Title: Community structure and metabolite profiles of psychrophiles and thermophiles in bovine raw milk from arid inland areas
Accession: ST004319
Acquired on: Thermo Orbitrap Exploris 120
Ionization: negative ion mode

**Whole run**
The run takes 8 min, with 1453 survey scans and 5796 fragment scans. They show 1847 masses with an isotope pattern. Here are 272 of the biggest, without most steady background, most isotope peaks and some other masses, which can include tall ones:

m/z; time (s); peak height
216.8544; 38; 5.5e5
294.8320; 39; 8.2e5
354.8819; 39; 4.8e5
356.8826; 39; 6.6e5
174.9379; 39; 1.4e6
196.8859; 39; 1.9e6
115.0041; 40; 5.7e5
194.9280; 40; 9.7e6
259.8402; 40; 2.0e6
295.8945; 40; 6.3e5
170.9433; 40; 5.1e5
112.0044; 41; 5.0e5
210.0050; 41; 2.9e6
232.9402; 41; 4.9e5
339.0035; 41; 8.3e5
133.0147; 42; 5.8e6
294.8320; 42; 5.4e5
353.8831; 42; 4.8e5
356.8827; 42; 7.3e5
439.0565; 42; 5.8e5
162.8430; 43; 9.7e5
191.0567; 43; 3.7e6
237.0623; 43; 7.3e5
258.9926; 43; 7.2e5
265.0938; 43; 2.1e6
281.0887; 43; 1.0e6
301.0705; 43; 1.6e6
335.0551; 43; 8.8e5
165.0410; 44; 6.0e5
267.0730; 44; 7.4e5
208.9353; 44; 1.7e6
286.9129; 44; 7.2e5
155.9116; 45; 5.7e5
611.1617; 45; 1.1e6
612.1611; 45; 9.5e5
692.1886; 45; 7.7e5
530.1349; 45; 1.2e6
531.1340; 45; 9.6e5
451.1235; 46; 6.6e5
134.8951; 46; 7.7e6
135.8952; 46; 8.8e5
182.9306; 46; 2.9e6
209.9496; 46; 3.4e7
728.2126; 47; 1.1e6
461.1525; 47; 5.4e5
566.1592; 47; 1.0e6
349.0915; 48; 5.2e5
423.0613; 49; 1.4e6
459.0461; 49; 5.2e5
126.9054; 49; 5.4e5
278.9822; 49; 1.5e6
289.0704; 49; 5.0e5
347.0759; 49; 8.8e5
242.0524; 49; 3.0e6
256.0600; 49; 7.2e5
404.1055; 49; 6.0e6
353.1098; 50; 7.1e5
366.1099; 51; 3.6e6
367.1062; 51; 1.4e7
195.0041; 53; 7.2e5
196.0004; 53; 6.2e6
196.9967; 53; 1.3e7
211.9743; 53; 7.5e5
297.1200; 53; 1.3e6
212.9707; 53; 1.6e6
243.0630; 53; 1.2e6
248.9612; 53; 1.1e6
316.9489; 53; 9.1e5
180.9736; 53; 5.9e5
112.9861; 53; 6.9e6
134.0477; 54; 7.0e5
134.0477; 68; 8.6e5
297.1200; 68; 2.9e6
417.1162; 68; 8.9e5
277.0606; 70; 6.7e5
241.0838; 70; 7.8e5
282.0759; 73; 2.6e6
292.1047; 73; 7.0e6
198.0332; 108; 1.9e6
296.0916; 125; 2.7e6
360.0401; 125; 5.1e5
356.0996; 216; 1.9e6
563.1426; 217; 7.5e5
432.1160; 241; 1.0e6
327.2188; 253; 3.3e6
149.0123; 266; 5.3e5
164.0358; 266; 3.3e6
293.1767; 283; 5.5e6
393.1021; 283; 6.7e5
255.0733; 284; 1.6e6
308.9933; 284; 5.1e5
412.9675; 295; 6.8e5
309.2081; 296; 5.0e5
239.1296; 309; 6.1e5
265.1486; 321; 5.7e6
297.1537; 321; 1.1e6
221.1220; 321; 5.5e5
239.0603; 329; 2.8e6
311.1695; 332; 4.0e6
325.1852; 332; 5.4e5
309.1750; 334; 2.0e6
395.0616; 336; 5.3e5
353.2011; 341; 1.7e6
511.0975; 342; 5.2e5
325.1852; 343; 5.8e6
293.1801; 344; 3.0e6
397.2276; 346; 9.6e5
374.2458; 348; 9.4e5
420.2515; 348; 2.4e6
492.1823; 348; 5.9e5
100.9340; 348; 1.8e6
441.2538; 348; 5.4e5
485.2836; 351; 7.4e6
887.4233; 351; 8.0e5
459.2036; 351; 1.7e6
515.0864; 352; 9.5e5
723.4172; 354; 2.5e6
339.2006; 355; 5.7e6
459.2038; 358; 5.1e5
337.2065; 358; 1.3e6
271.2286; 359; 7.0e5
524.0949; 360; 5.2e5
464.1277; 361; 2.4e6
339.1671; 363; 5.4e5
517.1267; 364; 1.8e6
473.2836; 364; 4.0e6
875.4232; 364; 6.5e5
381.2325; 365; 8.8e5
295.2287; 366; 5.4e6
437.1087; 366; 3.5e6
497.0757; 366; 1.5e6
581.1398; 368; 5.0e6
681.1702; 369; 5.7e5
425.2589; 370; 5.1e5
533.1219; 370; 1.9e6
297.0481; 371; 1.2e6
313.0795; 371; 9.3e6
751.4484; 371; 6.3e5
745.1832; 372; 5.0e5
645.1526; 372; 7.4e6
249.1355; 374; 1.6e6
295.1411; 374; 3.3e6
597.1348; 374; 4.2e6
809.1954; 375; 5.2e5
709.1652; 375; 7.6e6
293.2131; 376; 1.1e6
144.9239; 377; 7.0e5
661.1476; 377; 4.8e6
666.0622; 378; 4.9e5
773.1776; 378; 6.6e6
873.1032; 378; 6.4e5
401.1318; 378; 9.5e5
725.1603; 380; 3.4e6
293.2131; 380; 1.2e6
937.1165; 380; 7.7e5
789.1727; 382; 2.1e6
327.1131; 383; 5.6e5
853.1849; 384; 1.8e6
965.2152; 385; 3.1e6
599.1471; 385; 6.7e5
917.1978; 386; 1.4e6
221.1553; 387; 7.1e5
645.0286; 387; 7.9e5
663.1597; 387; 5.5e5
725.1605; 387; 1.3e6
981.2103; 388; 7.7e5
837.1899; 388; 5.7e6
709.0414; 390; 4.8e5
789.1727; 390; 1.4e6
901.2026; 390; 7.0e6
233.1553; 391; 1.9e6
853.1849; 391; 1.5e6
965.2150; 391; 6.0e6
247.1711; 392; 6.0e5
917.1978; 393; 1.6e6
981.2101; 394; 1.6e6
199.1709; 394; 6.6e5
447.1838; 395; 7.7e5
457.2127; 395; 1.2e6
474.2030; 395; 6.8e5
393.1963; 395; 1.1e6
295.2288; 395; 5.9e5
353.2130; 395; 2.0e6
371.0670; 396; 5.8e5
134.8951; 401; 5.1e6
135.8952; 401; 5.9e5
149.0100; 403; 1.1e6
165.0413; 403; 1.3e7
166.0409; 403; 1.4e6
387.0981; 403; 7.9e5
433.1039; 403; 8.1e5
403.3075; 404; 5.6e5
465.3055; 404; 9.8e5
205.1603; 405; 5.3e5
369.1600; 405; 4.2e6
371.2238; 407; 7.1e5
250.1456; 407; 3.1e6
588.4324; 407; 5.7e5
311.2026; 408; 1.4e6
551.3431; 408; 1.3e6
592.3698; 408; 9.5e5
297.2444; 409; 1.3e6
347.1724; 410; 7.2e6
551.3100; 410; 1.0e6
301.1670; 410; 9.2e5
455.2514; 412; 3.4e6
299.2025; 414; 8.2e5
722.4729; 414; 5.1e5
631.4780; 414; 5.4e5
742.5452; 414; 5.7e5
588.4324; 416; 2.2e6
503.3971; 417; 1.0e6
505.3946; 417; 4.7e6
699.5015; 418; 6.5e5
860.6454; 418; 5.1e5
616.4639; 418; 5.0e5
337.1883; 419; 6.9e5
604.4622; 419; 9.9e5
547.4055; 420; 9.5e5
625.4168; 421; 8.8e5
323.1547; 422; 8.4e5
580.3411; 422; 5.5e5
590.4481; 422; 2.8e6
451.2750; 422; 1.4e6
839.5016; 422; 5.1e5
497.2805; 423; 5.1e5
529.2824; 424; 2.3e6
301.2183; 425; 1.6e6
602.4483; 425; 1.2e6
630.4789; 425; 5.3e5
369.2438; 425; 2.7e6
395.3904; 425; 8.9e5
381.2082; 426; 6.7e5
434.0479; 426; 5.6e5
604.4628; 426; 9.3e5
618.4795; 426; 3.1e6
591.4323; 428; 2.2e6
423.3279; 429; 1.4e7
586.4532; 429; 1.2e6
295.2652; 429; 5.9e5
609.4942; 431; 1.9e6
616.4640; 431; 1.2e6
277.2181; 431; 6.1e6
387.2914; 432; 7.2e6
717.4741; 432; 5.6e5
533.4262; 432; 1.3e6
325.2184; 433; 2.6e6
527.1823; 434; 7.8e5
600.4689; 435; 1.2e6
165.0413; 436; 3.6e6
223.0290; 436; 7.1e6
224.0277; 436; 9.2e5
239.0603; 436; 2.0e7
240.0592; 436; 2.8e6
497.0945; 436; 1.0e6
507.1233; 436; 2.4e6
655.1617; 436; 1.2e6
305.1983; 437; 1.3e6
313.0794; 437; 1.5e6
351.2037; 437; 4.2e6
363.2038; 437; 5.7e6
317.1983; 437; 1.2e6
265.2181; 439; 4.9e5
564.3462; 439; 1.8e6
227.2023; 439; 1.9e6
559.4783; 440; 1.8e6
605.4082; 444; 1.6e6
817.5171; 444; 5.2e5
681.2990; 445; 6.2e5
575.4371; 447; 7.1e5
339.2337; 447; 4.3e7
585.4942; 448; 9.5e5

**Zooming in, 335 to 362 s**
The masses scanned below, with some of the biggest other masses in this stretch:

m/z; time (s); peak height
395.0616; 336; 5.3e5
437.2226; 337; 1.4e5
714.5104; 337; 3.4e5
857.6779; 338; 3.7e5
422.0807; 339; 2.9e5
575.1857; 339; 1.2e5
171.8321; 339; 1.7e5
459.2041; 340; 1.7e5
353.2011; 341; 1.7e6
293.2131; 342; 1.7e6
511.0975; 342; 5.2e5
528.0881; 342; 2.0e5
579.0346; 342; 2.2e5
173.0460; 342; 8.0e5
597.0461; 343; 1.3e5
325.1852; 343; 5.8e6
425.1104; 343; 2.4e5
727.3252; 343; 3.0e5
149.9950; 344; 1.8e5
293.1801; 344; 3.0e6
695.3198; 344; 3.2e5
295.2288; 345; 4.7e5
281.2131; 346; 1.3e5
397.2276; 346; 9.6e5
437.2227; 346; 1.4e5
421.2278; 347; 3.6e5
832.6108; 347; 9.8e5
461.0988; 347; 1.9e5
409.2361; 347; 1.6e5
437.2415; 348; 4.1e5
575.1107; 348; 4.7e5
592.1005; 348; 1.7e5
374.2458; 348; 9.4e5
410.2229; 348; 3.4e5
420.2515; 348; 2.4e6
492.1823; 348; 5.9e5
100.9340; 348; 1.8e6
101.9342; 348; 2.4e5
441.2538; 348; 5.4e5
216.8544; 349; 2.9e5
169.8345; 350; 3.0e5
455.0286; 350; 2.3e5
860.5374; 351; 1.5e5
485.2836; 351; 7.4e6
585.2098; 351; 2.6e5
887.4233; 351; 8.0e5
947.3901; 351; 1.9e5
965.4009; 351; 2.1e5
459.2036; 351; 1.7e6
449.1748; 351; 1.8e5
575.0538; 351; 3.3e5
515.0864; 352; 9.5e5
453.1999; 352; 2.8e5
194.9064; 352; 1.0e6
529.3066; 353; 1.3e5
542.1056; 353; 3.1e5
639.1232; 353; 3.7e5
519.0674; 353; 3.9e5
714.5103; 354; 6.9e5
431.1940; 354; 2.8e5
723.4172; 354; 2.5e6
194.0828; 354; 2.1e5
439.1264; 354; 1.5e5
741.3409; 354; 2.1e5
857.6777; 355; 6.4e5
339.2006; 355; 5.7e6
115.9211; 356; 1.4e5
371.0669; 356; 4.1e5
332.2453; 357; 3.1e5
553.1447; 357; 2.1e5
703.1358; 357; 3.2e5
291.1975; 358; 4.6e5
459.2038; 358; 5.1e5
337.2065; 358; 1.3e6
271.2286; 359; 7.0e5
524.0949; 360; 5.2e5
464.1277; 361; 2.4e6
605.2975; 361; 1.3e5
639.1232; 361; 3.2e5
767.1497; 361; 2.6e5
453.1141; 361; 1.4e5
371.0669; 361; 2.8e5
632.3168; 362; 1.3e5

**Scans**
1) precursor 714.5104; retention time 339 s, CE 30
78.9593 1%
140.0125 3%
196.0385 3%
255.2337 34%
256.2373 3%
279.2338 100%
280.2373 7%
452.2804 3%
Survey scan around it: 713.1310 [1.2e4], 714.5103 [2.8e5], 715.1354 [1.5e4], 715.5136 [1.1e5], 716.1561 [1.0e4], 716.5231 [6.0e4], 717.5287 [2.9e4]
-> Fragments are those of a phosphatidylethanolamine. Mass fits PE 16:0_18:2, C39H74NO8P, as [M-H]-.
Peak formulas, by exact mass: m/z 255.2337 C16H31O2-; m/z 279.2338 C18H31O2-

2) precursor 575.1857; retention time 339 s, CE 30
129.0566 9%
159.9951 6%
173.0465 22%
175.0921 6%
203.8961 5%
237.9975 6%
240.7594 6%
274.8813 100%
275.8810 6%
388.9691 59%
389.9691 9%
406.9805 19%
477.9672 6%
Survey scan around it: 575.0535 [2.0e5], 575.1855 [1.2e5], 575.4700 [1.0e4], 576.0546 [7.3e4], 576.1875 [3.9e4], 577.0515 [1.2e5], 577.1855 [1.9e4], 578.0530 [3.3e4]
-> No formula scored well. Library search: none. The spectrum may be mixed.

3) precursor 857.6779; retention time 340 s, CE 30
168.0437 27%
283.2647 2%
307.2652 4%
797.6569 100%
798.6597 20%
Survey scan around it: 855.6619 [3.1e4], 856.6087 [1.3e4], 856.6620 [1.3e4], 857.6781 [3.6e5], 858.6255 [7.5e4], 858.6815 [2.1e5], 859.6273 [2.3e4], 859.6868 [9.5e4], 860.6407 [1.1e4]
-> Lipid: SM 42:2;O2 (C47H93N2O6P, [M+HCOO]-).
Peak formulas, by exact mass: m/z 168.0437 C4H11NO4P-; m/z 797.6569 C46H90N2O6P-

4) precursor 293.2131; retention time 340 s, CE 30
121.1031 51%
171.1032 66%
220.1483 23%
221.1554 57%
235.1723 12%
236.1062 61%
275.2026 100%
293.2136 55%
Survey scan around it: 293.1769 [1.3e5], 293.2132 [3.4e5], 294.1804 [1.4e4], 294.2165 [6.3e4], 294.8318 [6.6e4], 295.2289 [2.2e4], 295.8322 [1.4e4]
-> The ion is C18H29O3-. Confidence 1.00.
Peak formulas, by exact mass: m/z 121.1031 C9H13-; m/z 171.1032 C9H15O3-; m/z 220.1483 C14H20O2-•; m/z 221.1554 C14H21O2-; m/z 275.2026 C18H27O2-; m/z 293.2136 C18H29O3- (precursor)

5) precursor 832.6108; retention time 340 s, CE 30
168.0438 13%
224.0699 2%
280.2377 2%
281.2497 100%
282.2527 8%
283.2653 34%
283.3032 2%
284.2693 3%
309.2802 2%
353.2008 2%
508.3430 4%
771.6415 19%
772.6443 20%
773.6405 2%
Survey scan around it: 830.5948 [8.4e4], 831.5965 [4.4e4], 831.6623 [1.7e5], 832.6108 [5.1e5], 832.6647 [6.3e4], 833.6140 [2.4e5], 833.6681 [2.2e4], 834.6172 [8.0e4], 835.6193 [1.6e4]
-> Lipid PC 36:1 (C44H86NO8P, [M+HCOO]-); chains and positions are not fixed. Confidence 0.98.
Peak formulas, by exact mass: m/z 168.0438 C4H11NO4P-; m/z 281.2497 C18H33O2-; m/z 283.2653 C18H35O2-

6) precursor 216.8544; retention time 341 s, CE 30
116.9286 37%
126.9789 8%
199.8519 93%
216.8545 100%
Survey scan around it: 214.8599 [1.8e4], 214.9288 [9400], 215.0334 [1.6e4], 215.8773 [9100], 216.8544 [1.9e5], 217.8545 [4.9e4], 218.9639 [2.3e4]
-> Reads as inorganic or metal-containing ion. This scan alone may not settle the call. Confidence 0.78.

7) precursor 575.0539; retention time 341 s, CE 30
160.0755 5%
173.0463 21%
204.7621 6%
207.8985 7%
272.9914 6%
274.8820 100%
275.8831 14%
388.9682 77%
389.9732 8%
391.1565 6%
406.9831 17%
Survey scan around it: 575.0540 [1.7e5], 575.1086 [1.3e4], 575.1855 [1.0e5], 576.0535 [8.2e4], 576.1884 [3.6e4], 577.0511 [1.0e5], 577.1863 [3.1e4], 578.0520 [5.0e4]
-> Reads as inorganic or metal-containing ion. Confidence 0.80.

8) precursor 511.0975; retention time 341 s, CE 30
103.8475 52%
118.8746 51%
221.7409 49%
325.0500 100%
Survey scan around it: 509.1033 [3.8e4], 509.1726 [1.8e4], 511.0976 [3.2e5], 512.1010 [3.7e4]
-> Reads as inorganic or metal-containing ion. Confidence 0.65.

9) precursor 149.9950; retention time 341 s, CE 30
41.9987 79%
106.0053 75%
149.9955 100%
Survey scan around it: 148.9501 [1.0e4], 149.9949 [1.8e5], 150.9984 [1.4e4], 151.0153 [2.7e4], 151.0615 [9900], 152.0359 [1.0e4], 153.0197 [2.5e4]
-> C5N3O3-; most likely C5HN3O3 as [M-H]-. No structure assigned.

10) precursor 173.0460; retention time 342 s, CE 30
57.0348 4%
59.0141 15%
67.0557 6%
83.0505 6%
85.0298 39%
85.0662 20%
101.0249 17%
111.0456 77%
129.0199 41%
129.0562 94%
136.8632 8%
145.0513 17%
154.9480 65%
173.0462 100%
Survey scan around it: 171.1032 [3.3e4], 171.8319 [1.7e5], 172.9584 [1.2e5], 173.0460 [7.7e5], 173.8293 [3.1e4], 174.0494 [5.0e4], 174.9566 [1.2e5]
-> The ion is C7H9O5-. Confidence 1.00.
Peak formulas, by exact mass: m/z 57.0348 C3H5O-; m/z 59.0141 C2H3O2-; m/z 67.0557 C5H7-; m/z 83.0505 C5H7O-; m/z 85.0298 C4H5O2-; m/z 85.0662 C5H9O-; m/z 101.0249 C4H5O3-; m/z 111.0456 C6H7O2-; m/z 129.0199 C5H5O4-; m/z 129.0562 C6H9O3-; m/z 145.0513 C6H9O4-; m/z 173.0462 C7H9O5- (precursor)

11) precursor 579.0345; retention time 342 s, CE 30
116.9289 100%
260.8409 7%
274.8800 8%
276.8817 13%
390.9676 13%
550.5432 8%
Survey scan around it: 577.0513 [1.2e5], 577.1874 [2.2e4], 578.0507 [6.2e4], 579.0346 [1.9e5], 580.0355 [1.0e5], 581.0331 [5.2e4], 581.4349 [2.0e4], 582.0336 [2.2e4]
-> Reads as inorganic or metal-containing ion. Confidence 0.80.

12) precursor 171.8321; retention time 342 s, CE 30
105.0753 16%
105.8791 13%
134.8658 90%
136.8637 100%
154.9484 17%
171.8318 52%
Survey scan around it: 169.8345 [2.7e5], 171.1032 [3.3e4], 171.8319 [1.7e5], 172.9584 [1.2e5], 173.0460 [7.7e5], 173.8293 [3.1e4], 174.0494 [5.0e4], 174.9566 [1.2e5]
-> Reads as inorganic or metal-containing ion. This scan alone may not settle the call. Confidence 0.78.

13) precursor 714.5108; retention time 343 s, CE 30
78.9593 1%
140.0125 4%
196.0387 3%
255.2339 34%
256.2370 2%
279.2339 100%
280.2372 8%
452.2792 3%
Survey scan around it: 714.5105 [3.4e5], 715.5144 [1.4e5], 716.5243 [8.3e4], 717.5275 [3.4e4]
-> Level 3: PE 16:0_18:2 | C39H74NO8P | [M-H]-.
Peak formulas, by exact mass: m/z 255.2339 C16H31O2-; m/z 279.2339 C18H31O2-

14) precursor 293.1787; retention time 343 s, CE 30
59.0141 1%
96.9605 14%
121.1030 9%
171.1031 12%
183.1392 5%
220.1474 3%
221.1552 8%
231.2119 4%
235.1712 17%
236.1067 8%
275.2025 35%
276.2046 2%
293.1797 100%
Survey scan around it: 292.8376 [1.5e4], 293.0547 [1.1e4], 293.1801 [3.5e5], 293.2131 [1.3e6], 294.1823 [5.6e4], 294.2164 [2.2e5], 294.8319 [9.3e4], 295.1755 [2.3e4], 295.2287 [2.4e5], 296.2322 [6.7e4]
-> C14H29O4S-; most likely C14H30O4S as [M-H]-. No structure assigned. The spectrum may be mixed.

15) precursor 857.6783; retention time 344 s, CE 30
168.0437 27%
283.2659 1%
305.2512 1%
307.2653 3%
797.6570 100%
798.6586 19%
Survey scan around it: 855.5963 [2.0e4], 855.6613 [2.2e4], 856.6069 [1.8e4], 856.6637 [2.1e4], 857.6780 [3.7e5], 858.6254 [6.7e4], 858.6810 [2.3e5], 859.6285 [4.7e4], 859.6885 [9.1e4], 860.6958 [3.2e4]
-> Level 3: SM 42:2;O2 | C47H93N2O6P | [M+HCOO]-.
Peak formulas, by exact mass: m/z 168.0437 C4H11NO4P-; m/z 797.6570 C46H90N2O6P-

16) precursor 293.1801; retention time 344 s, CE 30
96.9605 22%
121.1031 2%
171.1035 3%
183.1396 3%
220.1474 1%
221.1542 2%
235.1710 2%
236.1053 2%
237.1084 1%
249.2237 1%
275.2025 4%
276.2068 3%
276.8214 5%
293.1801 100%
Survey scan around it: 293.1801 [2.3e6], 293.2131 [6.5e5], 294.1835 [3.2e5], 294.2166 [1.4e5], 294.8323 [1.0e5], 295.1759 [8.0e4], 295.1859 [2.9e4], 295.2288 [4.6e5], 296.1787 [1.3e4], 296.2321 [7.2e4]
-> C14H29O4S-; most likely C14H30O4S as [M-H]-. No structure assigned. Confidence 0.99. Likely class: Organic sulfuric acids and derivatives.
Peak formulas, by exact mass: m/z 96.9605 HO4S-; m/z 121.1031 C9H13-; m/z 171.1035 C9H15O3-; m/z 183.1396 C11H19O2-; m/z 293.1801 C14H29O4S- (precursor)

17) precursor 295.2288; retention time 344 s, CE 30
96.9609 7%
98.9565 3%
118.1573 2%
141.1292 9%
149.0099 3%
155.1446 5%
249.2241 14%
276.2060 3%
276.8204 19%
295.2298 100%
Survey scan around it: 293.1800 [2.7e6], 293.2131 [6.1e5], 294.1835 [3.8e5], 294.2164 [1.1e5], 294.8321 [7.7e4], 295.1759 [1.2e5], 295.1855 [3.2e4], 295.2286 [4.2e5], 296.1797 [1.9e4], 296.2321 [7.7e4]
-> Tentative composition C18H31O3-.

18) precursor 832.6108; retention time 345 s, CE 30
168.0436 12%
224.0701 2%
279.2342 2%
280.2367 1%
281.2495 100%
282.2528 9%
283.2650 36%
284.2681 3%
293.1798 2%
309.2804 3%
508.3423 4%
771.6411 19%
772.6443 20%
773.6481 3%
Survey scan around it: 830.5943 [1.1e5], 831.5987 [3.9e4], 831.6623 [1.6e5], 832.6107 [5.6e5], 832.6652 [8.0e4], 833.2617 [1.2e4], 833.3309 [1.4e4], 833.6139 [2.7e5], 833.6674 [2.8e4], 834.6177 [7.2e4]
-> Lipid PC 36:1 (C44H86NO8P, [M+HCOO]-); chains and positions are not fixed. Confidence 0.98.
Peak formulas, by exact mass: m/z 168.0436 C4H11NO4P-; m/z 281.2495 C18H33O2-; m/z 283.2650 C18H35O2-; m/z 508.3423 C25H51NO7P-

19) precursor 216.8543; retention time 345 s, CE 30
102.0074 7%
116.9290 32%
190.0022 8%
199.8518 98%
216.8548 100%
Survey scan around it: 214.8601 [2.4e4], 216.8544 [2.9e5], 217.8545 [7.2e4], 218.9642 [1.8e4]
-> Reads as inorganic or metal-containing ion. Confidence 0.80.

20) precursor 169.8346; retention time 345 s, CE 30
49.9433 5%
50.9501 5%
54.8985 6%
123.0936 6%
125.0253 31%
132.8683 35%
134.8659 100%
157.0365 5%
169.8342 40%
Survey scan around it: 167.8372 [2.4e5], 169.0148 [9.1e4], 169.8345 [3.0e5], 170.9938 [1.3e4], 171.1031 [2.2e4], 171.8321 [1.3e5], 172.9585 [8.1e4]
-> No formula scored well. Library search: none.

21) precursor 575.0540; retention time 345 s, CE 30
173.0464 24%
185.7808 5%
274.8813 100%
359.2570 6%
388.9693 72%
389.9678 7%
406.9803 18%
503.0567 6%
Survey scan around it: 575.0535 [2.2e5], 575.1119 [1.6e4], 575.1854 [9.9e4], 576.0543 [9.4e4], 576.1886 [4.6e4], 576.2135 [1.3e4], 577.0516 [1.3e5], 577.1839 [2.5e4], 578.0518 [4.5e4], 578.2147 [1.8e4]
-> Reads as inorganic or metal-containing ion. Confidence 0.80.

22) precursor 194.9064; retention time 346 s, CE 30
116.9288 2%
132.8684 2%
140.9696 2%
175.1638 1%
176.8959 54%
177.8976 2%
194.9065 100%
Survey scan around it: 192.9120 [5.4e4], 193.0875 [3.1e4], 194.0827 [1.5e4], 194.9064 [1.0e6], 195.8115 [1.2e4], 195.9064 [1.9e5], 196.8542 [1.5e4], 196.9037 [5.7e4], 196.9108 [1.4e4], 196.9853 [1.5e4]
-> Reads as inorganic or metal-containing ion. Confidence 0.80.

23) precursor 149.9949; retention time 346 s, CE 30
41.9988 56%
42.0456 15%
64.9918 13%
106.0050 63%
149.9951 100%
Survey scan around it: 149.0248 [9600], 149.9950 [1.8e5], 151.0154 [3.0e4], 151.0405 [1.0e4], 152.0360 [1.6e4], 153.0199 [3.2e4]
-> Tentative composition C5N3O3-.

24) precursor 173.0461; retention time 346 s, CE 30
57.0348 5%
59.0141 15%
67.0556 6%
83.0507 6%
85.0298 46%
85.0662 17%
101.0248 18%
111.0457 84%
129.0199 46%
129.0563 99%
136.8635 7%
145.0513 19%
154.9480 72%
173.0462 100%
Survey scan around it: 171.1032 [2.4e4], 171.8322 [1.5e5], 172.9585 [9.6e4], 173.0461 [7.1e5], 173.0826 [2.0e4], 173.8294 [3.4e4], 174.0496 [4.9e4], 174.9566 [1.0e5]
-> C7H9O5-; most likely C7H10O5 as [M-H]-. No structure assigned. Confidence 0.99.
Structure candidates for C7H10O5 [M-H]-, most likely first: 2-Oxoheptanedioic acid, O=C(O)CCCCC(=O)C(=O)O, p=30%; C=C(C(=O)O)C(O)CCC(=O)O (in silico), p=5%; 2-(2-oxoethyl)pentanedioic acid, O=CCC(CCC(=O)O)C(=O)O, p=4%; O=C(O)CCC1OC(=O)CC1O (in silico), p=3%; other, p=58%
Peak formulas, by exact mass: m/z 57.0348 C3H5O-; m/z 59.0141 C2H3O2-; m/z 67.0556 C5H7-; m/z 83.0507 C5H7O-; m/z 85.0298 C4H5O2-; m/z 85.0662 C5H9O-; m/z 101.0248 C4H5O3-; m/z 111.0457 C6H7O2-; m/z 129.0199 C5H5O4-; m/z 129.0563 C6H9O3-; m/z 145.0513 C6H9O4-; m/z 173.0462 C7H9O5- (precursor)

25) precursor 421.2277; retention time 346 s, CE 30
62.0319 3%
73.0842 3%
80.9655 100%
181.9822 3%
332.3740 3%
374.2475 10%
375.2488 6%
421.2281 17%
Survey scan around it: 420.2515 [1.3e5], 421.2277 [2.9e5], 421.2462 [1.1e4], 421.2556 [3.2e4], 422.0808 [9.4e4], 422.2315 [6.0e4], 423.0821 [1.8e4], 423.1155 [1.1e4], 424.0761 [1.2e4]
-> C20H37O7S-; most likely C20H38O7S as [M-H]-. No structure assigned. Confidence 0.99.
Peak formulas, by exact mass: m/z 80.9655 HO3S-; m/z 421.2281 C20H37O7S- (precursor)

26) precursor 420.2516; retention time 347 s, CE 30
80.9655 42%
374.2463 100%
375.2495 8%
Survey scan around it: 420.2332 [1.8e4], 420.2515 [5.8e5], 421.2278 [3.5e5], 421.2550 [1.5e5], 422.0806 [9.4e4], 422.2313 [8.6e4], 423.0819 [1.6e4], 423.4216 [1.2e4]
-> The ion is C22H34N3O5-. This scan alone may not settle the call. Confidence 0.96.
Peak formulas, by exact mass: m/z 374.2463 C21H32N3O3-

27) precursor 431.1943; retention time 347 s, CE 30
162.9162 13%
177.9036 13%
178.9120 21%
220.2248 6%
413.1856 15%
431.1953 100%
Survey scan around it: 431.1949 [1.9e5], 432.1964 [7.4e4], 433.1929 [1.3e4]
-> Tentative composition C20H31O10-. This scan alone may not settle the call.

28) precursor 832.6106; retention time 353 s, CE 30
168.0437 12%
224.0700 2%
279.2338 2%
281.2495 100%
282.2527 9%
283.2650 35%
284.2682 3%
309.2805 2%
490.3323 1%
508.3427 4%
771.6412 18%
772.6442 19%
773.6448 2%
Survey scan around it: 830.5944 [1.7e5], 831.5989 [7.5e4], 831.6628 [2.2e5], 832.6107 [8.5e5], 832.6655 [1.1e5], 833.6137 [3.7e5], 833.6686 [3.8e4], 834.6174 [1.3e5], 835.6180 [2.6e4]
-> Lipid PC 36:1 (C44H86NO8P, [M+HCOO]-); chains and positions are not fixed. Confidence 0.98.
Peak formulas, by exact mass: m/z 168.0437 C4H11NO4P-; m/z 281.2495 C18H33O2-; m/z 283.2650 C18H35O2-; m/z 508.3427 C25H51NO7P-

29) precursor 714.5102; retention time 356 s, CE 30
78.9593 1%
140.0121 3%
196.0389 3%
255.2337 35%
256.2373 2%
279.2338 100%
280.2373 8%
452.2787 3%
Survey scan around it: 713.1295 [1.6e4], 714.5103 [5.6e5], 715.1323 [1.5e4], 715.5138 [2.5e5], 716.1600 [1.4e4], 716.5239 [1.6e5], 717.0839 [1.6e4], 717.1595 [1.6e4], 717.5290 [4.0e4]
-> PE 16:0_18:2, C39H74NO8P, [M-H]-; phosphatidylethanolamine by its class-specific fragments.
Peak formulas, by exact mass: m/z 255.2337 C16H31O2-; m/z 279.2338 C18H31O2-

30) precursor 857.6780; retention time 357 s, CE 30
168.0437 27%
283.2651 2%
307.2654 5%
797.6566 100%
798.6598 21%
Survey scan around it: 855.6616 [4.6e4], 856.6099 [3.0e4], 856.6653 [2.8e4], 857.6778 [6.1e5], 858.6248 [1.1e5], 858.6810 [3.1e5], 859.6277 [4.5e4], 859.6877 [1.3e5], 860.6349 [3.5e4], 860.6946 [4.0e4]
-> [M+HCOO]- of SM 42:2;O2, C47H93N2O6P (rule-based lipid annotation).
Peak formulas, by exact mass: m/z 168.0437 C4H11NO4P-; m/z 307.2654 C20H35O2-; m/z 797.6566 C46H90N2O6P-

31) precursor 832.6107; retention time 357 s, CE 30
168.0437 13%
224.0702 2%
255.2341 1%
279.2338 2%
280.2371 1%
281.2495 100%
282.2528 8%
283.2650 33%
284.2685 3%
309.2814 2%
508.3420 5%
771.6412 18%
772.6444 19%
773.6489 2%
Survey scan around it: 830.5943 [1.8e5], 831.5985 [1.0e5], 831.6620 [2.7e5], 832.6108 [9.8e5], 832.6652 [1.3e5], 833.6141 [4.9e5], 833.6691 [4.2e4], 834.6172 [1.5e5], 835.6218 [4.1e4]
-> Lipid PC 36:1 (C44H86NO8P, [M+HCOO]-); chains and positions are not fixed. Confidence 0.98.
Peak formulas, by exact mass: m/z 168.0437 C4H11NO4P-; m/z 281.2495 C18H33O2-; m/z 283.2650 C18H35O2-; m/z 508.3420 C25H51NO7P-

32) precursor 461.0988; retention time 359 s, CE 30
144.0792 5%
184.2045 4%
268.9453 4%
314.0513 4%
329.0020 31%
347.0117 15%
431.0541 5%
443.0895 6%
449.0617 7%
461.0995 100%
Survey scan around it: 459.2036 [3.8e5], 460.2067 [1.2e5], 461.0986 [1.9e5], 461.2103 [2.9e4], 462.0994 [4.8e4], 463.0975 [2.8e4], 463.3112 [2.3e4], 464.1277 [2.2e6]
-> Precursor ion composition C14H15F2N8O8-; no structure assigned.
Peak formulas, by exact mass: m/z 144.0792 C5H10N3O2-; m/z 431.0541 C12H9F2N8O8-; m/z 443.0895 C14H13F2N8O7-; m/z 461.0995 C14H15F2N8O8- (precursor)

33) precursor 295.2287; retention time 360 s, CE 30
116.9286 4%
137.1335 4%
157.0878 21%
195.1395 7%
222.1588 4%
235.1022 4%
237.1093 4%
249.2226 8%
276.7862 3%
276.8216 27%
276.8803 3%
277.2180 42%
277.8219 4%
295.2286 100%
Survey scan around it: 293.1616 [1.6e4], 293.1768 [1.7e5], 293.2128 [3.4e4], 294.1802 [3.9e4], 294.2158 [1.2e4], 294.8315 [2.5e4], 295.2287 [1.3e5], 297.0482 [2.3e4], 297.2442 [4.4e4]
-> The ion is C18H31O3-. Confidence 1.00.
Peak formulas, by exact mass: m/z 137.1335 C10H17-; m/z 157.0878 C8H13O3-; m/z 195.1395 C12H19O2-; m/z 249.2226 C17H29O-; m/z 277.2180 C18H29O2-; m/z 295.2286 C18H31O3- (precursor)

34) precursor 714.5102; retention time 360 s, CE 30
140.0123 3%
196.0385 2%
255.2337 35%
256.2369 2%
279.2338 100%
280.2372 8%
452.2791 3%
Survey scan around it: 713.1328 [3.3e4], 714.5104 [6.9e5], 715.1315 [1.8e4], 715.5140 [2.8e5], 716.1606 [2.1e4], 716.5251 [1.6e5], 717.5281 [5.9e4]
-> Level 3: PE 16:0_18:2 | C39H74NO8P | [M-H]-.
Peak formulas, by exact mass: m/z 255.2337 C16H31O2-; m/z 279.2338 C18H31O2-

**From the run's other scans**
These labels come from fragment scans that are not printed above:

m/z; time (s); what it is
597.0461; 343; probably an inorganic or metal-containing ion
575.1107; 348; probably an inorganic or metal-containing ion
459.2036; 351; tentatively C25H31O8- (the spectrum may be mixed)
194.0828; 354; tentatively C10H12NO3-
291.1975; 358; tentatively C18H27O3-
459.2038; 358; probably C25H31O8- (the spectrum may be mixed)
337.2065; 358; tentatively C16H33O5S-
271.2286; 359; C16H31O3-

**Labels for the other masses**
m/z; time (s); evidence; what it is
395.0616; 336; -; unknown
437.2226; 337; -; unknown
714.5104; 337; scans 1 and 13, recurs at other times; PE 16:0_18:2, C39H74NO8P [M-H]- (perhaps background, or a peak's tail)
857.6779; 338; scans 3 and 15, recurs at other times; SM 42:2;O2, C47H93N2O6P [M+HCOO]- (perhaps background, or a peak's tail)
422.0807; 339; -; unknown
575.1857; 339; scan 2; unknown
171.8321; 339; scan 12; probably an inorganic or metal-containing ion
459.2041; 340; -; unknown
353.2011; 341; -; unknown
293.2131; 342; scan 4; C18H29O3-
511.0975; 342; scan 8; probably an inorganic or metal-containing ion
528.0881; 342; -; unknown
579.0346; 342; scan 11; probably an inorganic or metal-containing ion
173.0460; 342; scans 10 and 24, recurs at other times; probably C7H10O5 [M-H]- (perhaps background, or a peak's tail)
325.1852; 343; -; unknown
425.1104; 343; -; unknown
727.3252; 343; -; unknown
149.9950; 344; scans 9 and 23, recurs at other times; probably C5HN3O3 [M-H]- (perhaps background, or a peak's tail)
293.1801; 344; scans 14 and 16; probably C14H30O4S [M-H]- (the spectrum may be mixed)
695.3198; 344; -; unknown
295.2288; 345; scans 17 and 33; tentatively C18H31O3-
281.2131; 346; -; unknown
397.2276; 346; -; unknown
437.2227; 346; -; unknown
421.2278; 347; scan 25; probably C20H38O7S [M-H]-
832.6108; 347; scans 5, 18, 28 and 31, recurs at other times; PC 36:1, C44H86NO8P [M+HCOO]- (perhaps background, or a peak's tail)
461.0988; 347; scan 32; C14H15F2N8O8-
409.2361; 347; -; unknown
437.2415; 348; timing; probably [M+NO3]- of the molecule that gives 420.2515 (C21H33N3O3)
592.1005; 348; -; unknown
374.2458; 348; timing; probably [M-H]- of the molecule that gives 420.2515 (C21H33N3O3)
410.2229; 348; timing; probably [M+Cl]- of the molecule that gives 420.2515 (C21H33N3O3)
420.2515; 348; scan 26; probably C22H34N3O5-, which with 374.2458, 410.2229 and 437.2415 fits [M+HCOO]- of C21H33N3O3
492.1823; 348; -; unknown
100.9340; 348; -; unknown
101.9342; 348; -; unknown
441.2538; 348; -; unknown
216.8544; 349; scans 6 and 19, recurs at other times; probably an inorganic or metal-containing ion (perhaps background, or a peak's tail)
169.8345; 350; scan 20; unknown
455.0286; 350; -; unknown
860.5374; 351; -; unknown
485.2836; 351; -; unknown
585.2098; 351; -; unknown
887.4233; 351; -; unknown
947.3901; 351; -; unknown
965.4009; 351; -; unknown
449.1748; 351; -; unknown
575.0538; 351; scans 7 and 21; probably an inorganic or metal-containing ion
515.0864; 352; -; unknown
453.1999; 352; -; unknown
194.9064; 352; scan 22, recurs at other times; probably an inorganic or metal-containing ion (perhaps background, or a peak's tail)
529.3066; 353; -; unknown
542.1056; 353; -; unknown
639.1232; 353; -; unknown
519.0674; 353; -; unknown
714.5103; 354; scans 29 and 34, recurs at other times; PE 16:0_18:2, C39H74NO8P [M-H]- (perhaps background, or a peak's tail)
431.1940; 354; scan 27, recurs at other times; tentatively C20H31O10- (perhaps background, or a peak's tail)
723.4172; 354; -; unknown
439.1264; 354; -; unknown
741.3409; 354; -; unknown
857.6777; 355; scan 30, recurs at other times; SM 42:2;O2, C47H93N2O6P [M+HCOO]- (perhaps background, or a peak's tail)
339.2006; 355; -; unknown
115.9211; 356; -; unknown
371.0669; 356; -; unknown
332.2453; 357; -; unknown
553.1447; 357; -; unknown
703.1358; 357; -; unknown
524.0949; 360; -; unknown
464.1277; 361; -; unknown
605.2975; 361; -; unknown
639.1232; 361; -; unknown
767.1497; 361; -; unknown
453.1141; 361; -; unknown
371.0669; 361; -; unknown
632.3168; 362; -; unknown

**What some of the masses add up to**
- At 348 s, 4 masses probably come from one molecule, C21H33N3O3: 420.2515 [M+HCOO]-, 374.2458 [M-H]-, 410.2229 [M+Cl]- and 437.2415 [M+NO3]-.